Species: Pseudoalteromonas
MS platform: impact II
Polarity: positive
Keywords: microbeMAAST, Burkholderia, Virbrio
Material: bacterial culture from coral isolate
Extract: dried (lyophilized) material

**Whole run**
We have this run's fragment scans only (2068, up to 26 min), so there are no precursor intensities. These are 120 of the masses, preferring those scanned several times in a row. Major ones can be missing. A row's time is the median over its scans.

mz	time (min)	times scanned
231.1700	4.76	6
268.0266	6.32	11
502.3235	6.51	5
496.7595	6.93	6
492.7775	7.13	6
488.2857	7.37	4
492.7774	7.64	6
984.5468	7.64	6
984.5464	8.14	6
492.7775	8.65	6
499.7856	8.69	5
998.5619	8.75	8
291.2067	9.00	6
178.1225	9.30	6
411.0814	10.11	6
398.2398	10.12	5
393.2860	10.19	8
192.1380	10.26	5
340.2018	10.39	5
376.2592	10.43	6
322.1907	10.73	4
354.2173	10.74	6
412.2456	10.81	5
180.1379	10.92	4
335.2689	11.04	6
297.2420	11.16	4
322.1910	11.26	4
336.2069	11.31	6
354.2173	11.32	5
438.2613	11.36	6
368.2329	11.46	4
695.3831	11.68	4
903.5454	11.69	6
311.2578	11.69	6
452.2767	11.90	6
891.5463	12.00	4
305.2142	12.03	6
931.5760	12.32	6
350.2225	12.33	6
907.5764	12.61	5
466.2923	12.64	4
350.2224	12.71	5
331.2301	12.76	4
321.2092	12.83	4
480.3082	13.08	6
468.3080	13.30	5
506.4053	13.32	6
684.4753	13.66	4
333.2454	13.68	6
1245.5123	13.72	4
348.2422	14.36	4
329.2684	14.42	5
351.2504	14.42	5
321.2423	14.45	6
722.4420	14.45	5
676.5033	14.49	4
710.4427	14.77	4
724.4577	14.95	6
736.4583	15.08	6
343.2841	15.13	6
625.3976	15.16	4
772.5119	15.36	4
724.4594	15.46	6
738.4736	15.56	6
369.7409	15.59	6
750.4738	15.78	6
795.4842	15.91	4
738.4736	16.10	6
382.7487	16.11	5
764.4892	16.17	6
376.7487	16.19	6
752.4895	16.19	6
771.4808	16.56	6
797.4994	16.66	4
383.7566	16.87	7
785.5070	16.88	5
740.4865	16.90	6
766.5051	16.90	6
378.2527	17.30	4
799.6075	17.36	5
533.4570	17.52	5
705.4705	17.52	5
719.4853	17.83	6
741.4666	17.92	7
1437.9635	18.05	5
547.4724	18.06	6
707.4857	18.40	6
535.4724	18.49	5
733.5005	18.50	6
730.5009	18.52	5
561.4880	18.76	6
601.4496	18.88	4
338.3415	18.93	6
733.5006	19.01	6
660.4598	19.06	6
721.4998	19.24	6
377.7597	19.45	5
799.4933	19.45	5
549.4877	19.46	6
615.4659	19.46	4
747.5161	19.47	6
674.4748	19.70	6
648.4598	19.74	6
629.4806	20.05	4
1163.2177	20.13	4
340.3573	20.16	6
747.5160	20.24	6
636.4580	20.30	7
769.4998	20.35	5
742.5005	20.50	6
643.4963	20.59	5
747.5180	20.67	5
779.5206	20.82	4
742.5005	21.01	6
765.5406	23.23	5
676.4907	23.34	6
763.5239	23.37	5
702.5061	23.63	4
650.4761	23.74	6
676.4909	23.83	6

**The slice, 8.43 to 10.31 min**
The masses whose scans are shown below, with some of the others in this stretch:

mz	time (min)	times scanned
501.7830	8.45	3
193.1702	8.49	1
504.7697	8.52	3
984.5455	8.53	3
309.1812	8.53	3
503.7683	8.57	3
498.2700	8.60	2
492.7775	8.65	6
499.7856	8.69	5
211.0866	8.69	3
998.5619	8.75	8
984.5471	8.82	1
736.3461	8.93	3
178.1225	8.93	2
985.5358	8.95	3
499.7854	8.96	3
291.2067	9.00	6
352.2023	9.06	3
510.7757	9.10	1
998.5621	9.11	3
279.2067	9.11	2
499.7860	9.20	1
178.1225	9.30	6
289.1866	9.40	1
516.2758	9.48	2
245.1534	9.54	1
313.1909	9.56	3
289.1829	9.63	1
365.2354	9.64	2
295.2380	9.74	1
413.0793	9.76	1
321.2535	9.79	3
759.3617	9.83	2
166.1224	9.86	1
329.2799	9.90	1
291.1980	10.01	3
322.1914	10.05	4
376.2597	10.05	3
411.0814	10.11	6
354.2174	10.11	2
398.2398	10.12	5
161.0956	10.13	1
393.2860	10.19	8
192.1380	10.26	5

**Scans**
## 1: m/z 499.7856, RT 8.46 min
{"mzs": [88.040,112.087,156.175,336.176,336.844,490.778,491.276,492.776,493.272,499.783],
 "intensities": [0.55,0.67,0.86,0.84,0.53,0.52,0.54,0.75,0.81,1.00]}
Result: Low-mass fragments fit 156.175 C10H22N+, 112.087 C5H10N3+, 88.040 C3H6NO2+.

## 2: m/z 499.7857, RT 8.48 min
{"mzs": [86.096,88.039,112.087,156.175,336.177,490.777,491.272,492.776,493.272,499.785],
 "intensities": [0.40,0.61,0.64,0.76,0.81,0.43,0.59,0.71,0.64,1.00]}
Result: Low-mass fragments fit 156.175 C10H22N+, 112.087 C5H10N3+, 88.039 C3H6NO2+, 86.096 C5H12N+. Possible markers: 86.096 (leucine or isoleucine immonium).

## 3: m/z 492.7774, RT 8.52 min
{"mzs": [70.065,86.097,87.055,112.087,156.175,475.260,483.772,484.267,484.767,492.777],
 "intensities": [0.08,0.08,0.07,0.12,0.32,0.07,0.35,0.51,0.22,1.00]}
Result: Low-mass fragments fit 156.175 C10H22N+, 112.087 C5H10N3+, 87.055 C3H7N2O+, 86.097 C5H12N+, 70.065 C4H8N+. Possible markers: 70.065 (proline immonium).

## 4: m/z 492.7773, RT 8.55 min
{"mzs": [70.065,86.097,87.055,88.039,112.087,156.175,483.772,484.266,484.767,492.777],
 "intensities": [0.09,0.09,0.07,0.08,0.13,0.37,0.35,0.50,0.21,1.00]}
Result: Low-mass fragments fit 156.175 C10H22N+, 112.087 C5H10N3+, 88.039 C3H6NO2+, 87.055 C3H7N2O+, 86.097 C5H12N+, 70.065 C4H8N+. Possible markers: 86.097 (leucine or isoleucine immonium), 70.065 (proline immonium).

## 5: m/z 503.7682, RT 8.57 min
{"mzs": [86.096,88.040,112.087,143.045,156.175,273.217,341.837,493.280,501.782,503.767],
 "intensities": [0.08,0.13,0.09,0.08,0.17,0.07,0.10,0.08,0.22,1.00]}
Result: Low-mass fragments fit 156.175 C10H22N+, 143.045 C5H7N2O3+, 112.087 C5H10N3+, 88.040 C3H6NO2+, 86.096 C5H12N+. Possible markers: 86.096 (leucine or isoleucine immonium).

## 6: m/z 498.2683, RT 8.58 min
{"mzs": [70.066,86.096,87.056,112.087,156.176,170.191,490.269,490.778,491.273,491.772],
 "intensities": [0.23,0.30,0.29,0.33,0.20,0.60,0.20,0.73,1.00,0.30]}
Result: Low-mass fragments fit 170.191 C11H24N+, 112.087 C5H10N3+, 87.056 C3H7N2O+, 86.096 C5H12N+, 70.066 C4H8N+. Possible markers: 86.096 (leucine or isoleucine immonium), 70.066 (proline immonium).

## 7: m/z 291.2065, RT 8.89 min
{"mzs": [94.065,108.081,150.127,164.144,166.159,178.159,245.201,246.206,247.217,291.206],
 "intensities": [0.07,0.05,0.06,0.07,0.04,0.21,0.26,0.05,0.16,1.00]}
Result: The ion is C17H27N2O2+. Confidence 0.99.
Peak formulas, by exact mass: 291.206 precursor; 247.217 C16H27N2+ loss of CO2; 245.201 C16H25N2+ loss of CH2O2; 178.159 C12H20N+; 166.159 C11H20N+; 164.144 C11H18N+; 150.127 C10H16N+; 108.081 C7H10N+; 94.065 C6H8N+

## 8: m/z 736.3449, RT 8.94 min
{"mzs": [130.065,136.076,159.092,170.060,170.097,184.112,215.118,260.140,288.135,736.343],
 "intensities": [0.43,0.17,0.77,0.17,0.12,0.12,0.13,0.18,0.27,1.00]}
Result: Low-mass fragments fit 170.097 C12H12N+, 159.092 C10H11N2+, 136.076 C8H10NO+, 130.065 C9H8N+. Possible markers: 159.092 (tryptophan immonium), 136.076 (tyrosine immonium), 130.065 (indole methylene). Formula candidates: C27H54N5O18+, score 0.08.

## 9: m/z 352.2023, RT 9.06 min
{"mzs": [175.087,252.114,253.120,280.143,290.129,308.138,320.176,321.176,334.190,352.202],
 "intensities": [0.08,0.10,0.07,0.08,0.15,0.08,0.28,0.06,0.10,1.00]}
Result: Best ion formula, uncertain: C21H26N3O2+. Confidence 0.51.
Peak formulas, by exact mass: 352.202 precursor; 320.176 C20H22N3O+ loss of CH4O; 290.129 C18H16N3O+; 175.087 C10H11N2O+

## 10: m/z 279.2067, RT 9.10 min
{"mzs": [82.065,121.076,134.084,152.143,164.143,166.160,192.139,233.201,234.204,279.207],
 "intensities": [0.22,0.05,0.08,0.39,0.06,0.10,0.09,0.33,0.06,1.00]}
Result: The ion is C16H27N2O2+. Confidence 0.98.
Peak formulas, by exact mass: 279.207 precursor; 233.201 C15H25N2+ loss of CH2O2; 192.139 C12H18NO+ loss of C4H9NO; 166.160 C11H20N+; 164.143 C11H18N+; 152.143 C10H18N+; 134.084 C8H10N2+•; 121.076 C7H9N2+; 82.065 C5H8N+

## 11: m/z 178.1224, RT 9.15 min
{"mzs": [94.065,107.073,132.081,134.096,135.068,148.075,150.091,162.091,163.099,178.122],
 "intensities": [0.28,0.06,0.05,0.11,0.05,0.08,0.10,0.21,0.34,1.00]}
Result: Likely formula C11H15NO ([M+H]+, ion C11H16NO+). Confidence 0.89.
Peak formulas, by exact mass: 178.122 precursor; 163.099 C10H13NO+•; 162.091 C10H12NO+ loss of CH4; 150.091 C9H12NO+ loss of C2H4; 148.075 C9H10NO+ loss of C2H6; 135.068 C8H9NO+•; 134.096 C9H12N+ loss of C2H4O; 132.081 C9H10N+ loss of C2H6O; 107.073 C7H9N+•; 94.065 C6H8N+ loss of C5H8O

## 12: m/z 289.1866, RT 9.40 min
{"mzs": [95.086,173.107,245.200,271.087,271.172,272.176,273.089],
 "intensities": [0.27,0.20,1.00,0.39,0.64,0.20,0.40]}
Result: Unassigned.

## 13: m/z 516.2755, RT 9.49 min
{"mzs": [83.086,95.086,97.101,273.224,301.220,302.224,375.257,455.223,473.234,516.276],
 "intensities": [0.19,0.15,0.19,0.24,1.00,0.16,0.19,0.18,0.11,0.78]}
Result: Losses from the precursor: C2H8NO4P to 375.257. Low-mass fragments fit 97.101 C7H13+, 95.086 C7H11+, 83.086 C6H11+.

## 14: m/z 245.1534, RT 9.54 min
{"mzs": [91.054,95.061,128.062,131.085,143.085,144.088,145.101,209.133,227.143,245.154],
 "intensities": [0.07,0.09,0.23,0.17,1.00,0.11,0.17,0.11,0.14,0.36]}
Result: The ion is C16H21O2+. Confidence 1.00.
Peak formulas, by exact mass: 245.154 precursor; 227.143 C16H19O+ loss of H2O; 209.133 C16H17+ loss of 2 H2O; 145.101 C11H13+; 143.085 C11H11+; 131.085 C10H11+; 128.062 C10H8+•; 91.054 C7H7+

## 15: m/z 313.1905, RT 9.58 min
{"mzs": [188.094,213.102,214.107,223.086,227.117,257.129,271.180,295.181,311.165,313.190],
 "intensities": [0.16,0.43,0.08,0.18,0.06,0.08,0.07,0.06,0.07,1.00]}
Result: The ion is C19H25N2O2+. Confidence 0.98.
Peak formulas, by exact mass: 313.190 precursor; 295.181 C19H23N2O+ loss of H2O; 271.180 C17H23N2O+ loss of C2H2O; 257.129 C15H17N2O2+ loss of C4H8; 227.117 C14H15N2O+ loss of C5H10O; 213.102 C13H13N2O+; 188.094 C11H12N2O+•

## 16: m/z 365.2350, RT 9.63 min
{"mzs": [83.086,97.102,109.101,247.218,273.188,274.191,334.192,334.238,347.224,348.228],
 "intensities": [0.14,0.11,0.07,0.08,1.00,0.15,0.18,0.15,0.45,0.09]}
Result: Losses from the precursor: H2O to 347.224. Low-mass fragments fit 109.101 C8H13+, 97.102 C7H13+, 83.086 C6H11+. Formula candidates: C18H37O5S+, score 0.31.

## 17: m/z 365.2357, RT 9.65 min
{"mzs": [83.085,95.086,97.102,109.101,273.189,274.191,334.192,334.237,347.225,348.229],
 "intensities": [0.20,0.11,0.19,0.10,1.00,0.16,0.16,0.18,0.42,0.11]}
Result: Losses from the precursor: H2O to 347.225. Low-mass fragments fit 109.101 C8H13+, 95.086 C7H11+, 83.085 C6H11+. Formula candidates: C18H37O5S+, score 0.14.

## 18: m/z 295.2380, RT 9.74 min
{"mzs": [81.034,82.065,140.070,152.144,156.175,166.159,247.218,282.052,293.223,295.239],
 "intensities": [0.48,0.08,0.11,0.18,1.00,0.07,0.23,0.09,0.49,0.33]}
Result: Best ion formula, uncertain: C17H31N2O2+. Confidence 0.60.
Peak formulas, by exact mass: 295.239 precursor; 247.218 C16H27N2+ loss of CH4O2; 166.159 C11H20N+; 156.175 C10H22N+; 152.144 C10H18N+; 140.070 C7H10NO2+; 82.065 C5H8N+; 81.034 C5H5O+

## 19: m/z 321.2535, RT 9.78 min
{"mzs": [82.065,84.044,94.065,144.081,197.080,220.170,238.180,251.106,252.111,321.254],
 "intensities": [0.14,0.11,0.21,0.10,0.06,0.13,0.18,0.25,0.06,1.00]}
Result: Best ion formula, uncertain: C19H33N2O2+. Confidence 0.53.
Peak formulas, by exact mass: 321.254 precursor; 238.180 C14H24NO2+ loss of C5H9N; 220.170 C14H22NO+; 144.081 C10H10N+; 94.065 C6H8N+; 84.044 C4H6NO+; 82.065 C5H8N+

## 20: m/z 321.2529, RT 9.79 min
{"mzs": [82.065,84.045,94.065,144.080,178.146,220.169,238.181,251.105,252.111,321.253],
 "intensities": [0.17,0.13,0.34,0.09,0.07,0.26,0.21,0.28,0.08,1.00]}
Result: Best ion formula, uncertain: C19H33N2O2+. Confidence 0.53.
Peak formulas, by exact mass: 321.253 precursor; 238.181 C14H24NO2+ loss of C5H9N; 220.169 C14H22NO+; 178.146 C11H18N2+•; 144.080 C10H10N+; 94.065 C6H8N+; 84.045 C4H6NO+; 82.065 C5H8N+

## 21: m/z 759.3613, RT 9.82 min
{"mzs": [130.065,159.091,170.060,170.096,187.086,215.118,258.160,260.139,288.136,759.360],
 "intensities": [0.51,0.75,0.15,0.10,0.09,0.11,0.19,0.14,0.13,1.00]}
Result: Low-mass fragments fit 170.096 C12H12N+, 159.091 C10H11N2+, 130.065 C9H8N+. Possible markers: 159.091 (tryptophan immonium), 130.065 (indole methylene).

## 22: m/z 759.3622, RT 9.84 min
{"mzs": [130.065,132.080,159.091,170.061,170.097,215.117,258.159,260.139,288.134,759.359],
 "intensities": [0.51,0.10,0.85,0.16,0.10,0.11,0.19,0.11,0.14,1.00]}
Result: Low-mass fragments fit 170.097 C12H12N+, 159.091 C10H11N2+, 132.080 C9H10N+, 130.065 C9H8N+. Possible markers: 159.091 (tryptophan immonium), 130.065 (indole methylene).

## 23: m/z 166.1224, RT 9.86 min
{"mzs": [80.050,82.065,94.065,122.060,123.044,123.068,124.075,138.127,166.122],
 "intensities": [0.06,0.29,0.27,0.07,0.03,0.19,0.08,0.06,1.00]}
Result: The ion is C10H16NO+. Confidence 0.99.
Peak formulas, by exact mass: 166.122 precursor; 138.127 C9H16N+ loss of CO; 124.075 C7H10NO+ loss of C3H6; 123.068 C7H9NO+•; 122.060 C7H8NO+ loss of C3H8; 94.065 C6H8N+ loss of C4H8O; 82.065 C5H8N+ loss of C5H8O; 80.050 C5H6N+ loss of C5H10O

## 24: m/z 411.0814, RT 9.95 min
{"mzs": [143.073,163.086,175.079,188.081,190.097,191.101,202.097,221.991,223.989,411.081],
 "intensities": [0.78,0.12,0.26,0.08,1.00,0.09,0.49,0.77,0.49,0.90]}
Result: Best ion formula, uncertain: C20H20BrN4O+. Confidence 0.66.
Peak formulas, by exact mass: 411.081 precursor; 221.991 C10H9BrN+; 202.097 C11H12N3O+; 190.097 C10H12N3O+; 188.081 C10H10N3O+; 163.086 C9H11N2O+; 143.073 C10H9N+•

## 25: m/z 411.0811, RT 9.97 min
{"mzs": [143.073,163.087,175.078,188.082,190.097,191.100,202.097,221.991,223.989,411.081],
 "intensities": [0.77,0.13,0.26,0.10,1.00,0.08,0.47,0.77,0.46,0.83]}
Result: Best ion formula, uncertain: C20H20BrN4O+. Confidence 0.66.
Peak formulas, by exact mass: 411.081 precursor; 221.991 C10H9BrN+; 202.097 C11H12N3O+; 190.097 C10H12N3O+; 188.082 C10H10N3O+; 163.087 C9H11N2O+; 143.073 C10H9N+•

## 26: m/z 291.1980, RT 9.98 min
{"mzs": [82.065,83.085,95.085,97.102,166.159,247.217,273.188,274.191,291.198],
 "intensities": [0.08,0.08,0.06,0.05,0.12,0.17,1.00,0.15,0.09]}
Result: Likely formula C15H30O3S ([M+H]+, ion C15H31O3S+). Confidence 0.75.
Peak formulas, by exact mass: 291.198 precursor; 273.188 C15H29O2S+ loss of H2O; 97.102 C7H13+; 95.085 C7H11+; 83.085 C6H11+

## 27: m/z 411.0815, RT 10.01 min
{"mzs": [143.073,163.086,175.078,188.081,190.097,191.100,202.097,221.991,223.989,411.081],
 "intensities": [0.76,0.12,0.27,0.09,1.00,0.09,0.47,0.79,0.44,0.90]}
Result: Best ion formula, uncertain: C20H20BrN4O+. Confidence 0.66.
Peak formulas, by exact mass: 411.081 precursor; 221.991 C10H9BrN+; 202.097 C11H12N3O+; 190.097 C10H12N3O+; 188.081 C10H10N3O+; 163.086 C9H11N2O+; 143.073 C10H9N+•

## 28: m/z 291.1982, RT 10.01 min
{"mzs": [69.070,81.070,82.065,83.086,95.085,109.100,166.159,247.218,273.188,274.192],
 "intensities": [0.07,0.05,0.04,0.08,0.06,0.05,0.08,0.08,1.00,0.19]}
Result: Likely formula C15H30O3S ([M+H]+, ion C15H31O3S+). Confidence 0.74.
Peak formulas, by exact mass: 273.188 C15H29O2S+ loss of H2O; 109.100 C8H13+; 95.085 C7H11+; 83.086 C6H11+; 81.070 C6H9+; 69.070 C5H9+

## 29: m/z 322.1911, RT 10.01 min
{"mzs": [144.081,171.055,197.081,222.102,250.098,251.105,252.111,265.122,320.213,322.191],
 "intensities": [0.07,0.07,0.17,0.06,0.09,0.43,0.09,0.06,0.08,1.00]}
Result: Best ion formula, uncertain: C20H24N3O+. Confidence 0.81.
Peak formulas, by exact mass: 322.191 precursor; 251.105 C15H13N3O+•; 250.098 C15H12N3O+ loss of C5H12; 222.102 C14H12N3+; 171.055 C10H7N2O+; 144.081 C10H10N+

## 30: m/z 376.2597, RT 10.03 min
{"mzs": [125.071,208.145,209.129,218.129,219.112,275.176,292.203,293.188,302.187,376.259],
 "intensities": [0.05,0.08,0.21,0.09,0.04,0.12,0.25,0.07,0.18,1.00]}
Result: [M+H]+ of C21H33N3O3, probably CC(C)(C)C(=O)Nc1cc(NC(=O)C(C)(C)C)cc(NC(=O)C(C)(C)C)c1. Confidence 0.70. Likely class: Benzene and substituted derivatives.
Structure candidates for C21H33N3O3 [M+H]+, most likely first: CC(C)(C)C(=O)Nc1cc(NC(=O)C(C)(C)C)cc(NC(=O)C(C)(C)C)c1: 0.70; something else: 0.30
Peak formulas, by exact mass: 376.259 precursor; 302.187 C17H24N3O2+ loss of C4H10O; 293.188 C19H23N3+•; 292.203 C16H26N3O2+ (piece *Nc1cc(NC(=O)C(C)(C)C)cc(NC(=O)C(C)(C)C)c1); 275.176 C16H23N2O2+ (piece *c1cc(NC(=O)C(C)(C)C)cc(NC(=O)C(C)(C)C)c1); 219.112 C12H15N2O2+; 218.129 C12H16N3O+; 209.129 C11H17N2O2+; 208.145 C11H18N3O+; 125.071 C6H9N2O+

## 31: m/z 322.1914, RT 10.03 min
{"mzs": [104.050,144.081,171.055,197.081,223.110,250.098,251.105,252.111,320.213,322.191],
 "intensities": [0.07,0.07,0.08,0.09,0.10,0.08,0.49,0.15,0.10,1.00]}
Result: Best ion formula, uncertain: C20H24N3O+. Confidence 0.81.
Peak formulas, by exact mass: 322.191 precursor; 251.105 C15H13N3O+•; 250.098 C15H12N3O+ loss of C5H12; 223.110 C14H13N3+•; 171.055 C10H7N2O+; 144.081 C10H10N+; 104.050 C7H6N+

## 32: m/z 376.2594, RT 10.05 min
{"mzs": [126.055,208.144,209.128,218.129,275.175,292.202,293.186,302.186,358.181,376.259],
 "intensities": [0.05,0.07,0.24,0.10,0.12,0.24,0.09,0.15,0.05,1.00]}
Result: [M+H]+ of C21H33N3O3, probably CC(C)(C)C(=O)Nc1cc(NC(=O)C(C)(C)C)cc(NC(=O)C(C)(C)C)c1. Confidence 0.70. Likely class: Benzene and substituted derivatives.
Structure candidates for C21H33N3O3 [M+H]+, most likely first: CC(C)(C)C(=O)Nc1cc(NC(=O)C(C)(C)C)cc(NC(=O)C(C)(C)C)c1: 0.70; something else: 0.30
Peak formulas, by exact mass: 376.259 precursor; 302.186 C17H24N3O2+ loss of C4H10O; 293.186 C16H25N2O3+ loss of C5H9N; 292.202 C16H26N3O2+ (piece *Nc1cc(NC(=O)C(C)(C)C)cc(NC(=O)C(C)(C)C)c1); 275.175 C16H23N2O2+ (piece *c1cc(NC(=O)C(C)(C)C)cc(NC(=O)C(C)(C)C)c1); 218.129 C12H16N3O+; 209.128 C11H17N2O2+; 208.144 C11H18N3O+; 126.055 C6H8NO2+

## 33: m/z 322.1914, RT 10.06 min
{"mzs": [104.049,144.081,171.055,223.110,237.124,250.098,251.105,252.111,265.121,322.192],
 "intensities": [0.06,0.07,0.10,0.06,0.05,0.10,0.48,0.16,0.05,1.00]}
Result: Best ion formula, uncertain: C20H24N3O+. Confidence 0.81.
Peak formulas, by exact mass: 322.192 precursor; 265.121 C16H15N3O+•; 251.105 C15H13N3O+•; 250.098 C15H12N3O+ loss of C5H12; 223.110 C14H13N3+•; 171.055 C10H7N2O+; 144.081 C10H10N+; 104.049 C7H6N+

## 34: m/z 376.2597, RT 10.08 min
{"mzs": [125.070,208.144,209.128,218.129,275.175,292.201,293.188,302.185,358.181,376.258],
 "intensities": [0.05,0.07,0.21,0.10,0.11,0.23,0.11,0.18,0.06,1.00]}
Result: [M+H]+ of C21H33N3O3; best candidate, uncertain: CC(C)(C)C(=O)Nc1cc(NC(=O)C(C)(C)C)cc(NC(=O)C(C)(C)C)c1. Confidence 0.70. Likely class: Benzene and substituted derivatives.
Structure candidates for C21H33N3O3 [M+H]+, most likely first: CC(C)(C)C(=O)Nc1cc(NC(=O)C(C)(C)C)cc(NC(=O)C(C)(C)C)c1: 0.70; something else: 0.30
Peak formulas, by exact mass: 376.258 precursor; 302.185 C17H24N3O2+ loss of C4H10O; 293.188 C19H23N3+•; 292.201 C16H26N3O2+ loss of C5H8O; 275.175 C16H23N2O2+; 218.129 C12H16N3O+; 209.128 C11H17N2O2+; 208.144 C11H18N3O+; 125.070 C6H9N2O+

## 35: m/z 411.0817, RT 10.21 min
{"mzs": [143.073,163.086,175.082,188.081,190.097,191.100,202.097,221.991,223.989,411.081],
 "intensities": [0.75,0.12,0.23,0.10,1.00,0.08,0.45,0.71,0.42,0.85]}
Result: Best ion formula, uncertain: C20H20BrN4O+. Confidence 0.66.
Peak formulas, by exact mass: 411.081 precursor; 221.991 C10H9BrN+; 202.097 C11H12N3O+; 190.097 C10H12N3O+; 188.081 C10H10N3O+; 163.086 C9H11N2O+; 143.073 C10H9N+•

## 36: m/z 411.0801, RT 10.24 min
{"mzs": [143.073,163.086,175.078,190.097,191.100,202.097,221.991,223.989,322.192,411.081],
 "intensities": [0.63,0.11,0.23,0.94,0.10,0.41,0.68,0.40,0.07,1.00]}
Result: Best ion formula, uncertain: C20H20BrN4O+. Confidence 0.66.
Peak formulas, by exact mass: 411.081 precursor; 221.991 C10H9BrN+; 202.097 C11H12N3O+; 190.097 C10H12N3O+; 163.086 C9H11N2O+; 143.073 C10H9N+•

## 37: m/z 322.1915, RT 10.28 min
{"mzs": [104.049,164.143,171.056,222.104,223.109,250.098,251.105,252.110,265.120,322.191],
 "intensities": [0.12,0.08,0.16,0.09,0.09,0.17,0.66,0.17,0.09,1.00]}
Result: Best ion formula, uncertain: C20H24N3O+. Confidence 0.81.
Peak formulas, by exact mass: 322.191 precursor; 265.120 C16H15N3O+•; 251.105 C15H13N3O+•; 250.098 C15H12N3O+ loss of C5H12; 222.104 C16H14O+•; 171.056 C10H7N2O+; 164.143 C11H18N+; 104.049 C7H6N+

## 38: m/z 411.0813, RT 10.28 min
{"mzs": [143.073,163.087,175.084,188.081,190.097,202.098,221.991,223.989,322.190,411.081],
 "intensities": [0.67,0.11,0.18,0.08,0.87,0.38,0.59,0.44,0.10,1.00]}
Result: Best ion formula, uncertain: C20H20BrN4O+. Confidence 0.66.
Peak formulas, by exact mass: 411.081 precursor; 221.991 C10H9BrN+; 202.098 C11H12N3O+; 190.097 C10H12N3O+; 188.081 C10H10N3O+; 163.087 C9H11N2O+; 143.073 C10H9N+•

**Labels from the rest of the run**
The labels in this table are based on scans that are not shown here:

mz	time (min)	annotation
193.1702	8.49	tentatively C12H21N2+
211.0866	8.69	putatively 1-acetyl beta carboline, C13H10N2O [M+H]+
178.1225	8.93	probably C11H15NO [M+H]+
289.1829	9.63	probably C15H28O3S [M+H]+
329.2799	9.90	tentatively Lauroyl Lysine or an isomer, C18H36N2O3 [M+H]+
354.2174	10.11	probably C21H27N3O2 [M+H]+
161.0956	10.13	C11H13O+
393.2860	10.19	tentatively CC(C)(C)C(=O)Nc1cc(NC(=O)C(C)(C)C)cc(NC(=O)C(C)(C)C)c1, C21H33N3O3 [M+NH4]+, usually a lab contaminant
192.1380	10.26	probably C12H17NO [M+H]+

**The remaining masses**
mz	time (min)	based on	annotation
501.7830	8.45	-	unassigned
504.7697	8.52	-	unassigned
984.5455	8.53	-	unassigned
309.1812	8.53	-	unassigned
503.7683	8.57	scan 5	unassigned
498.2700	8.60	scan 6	unassigned
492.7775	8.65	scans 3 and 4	unassigned
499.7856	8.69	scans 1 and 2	unassigned
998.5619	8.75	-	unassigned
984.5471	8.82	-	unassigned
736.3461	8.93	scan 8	unassigned
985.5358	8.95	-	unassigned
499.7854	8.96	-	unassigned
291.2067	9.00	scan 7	C17H27N2O2+
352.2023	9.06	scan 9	tentatively C21H26N3O2+
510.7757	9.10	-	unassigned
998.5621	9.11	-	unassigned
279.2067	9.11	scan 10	C16H27N2O2+
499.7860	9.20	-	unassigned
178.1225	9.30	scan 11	probably C11H15NO [M+H]+
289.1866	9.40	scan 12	unassigned
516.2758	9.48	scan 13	unassigned
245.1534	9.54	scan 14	C16H21O2+
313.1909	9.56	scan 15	C19H25N2O2+
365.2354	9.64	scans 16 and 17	unassigned
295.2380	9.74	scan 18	tentatively C17H31N2O2+
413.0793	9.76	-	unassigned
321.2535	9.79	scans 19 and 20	tentatively C19H33N2O2+
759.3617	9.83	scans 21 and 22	unassigned
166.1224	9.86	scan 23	C10H16NO+
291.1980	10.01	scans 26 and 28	probably C15H30O3S [M+H]+
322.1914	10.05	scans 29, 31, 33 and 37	tentatively C20H24N3O+
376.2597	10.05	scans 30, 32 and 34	likely CC(C)(C)C(=O)Nc1cc(NC(=O)C(C)(C)C)cc(NC(=O)C(C)(C)C)c1, C21H33N3O3 [M+H]+, usually a lab contaminant
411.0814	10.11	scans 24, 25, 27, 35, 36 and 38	tentatively C20H20BrN4O+
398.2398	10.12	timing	probably [M+Na]+ of the molecule that gives 393.2860 (C21H33N3O3), usually a lab contaminant

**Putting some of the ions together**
- At 10.19 min, 2 masses probably come from one molecule, tentatively CC(C)(C)C(=O)Nc1cc(NC(=O)C(C)(C)C)cc(NC(=O)C(C)(C)C)c1 (C21H33N3O3), usually a lab contaminant: 393.2860 [M+NH4]+ and 398.2398 [M+Na]+.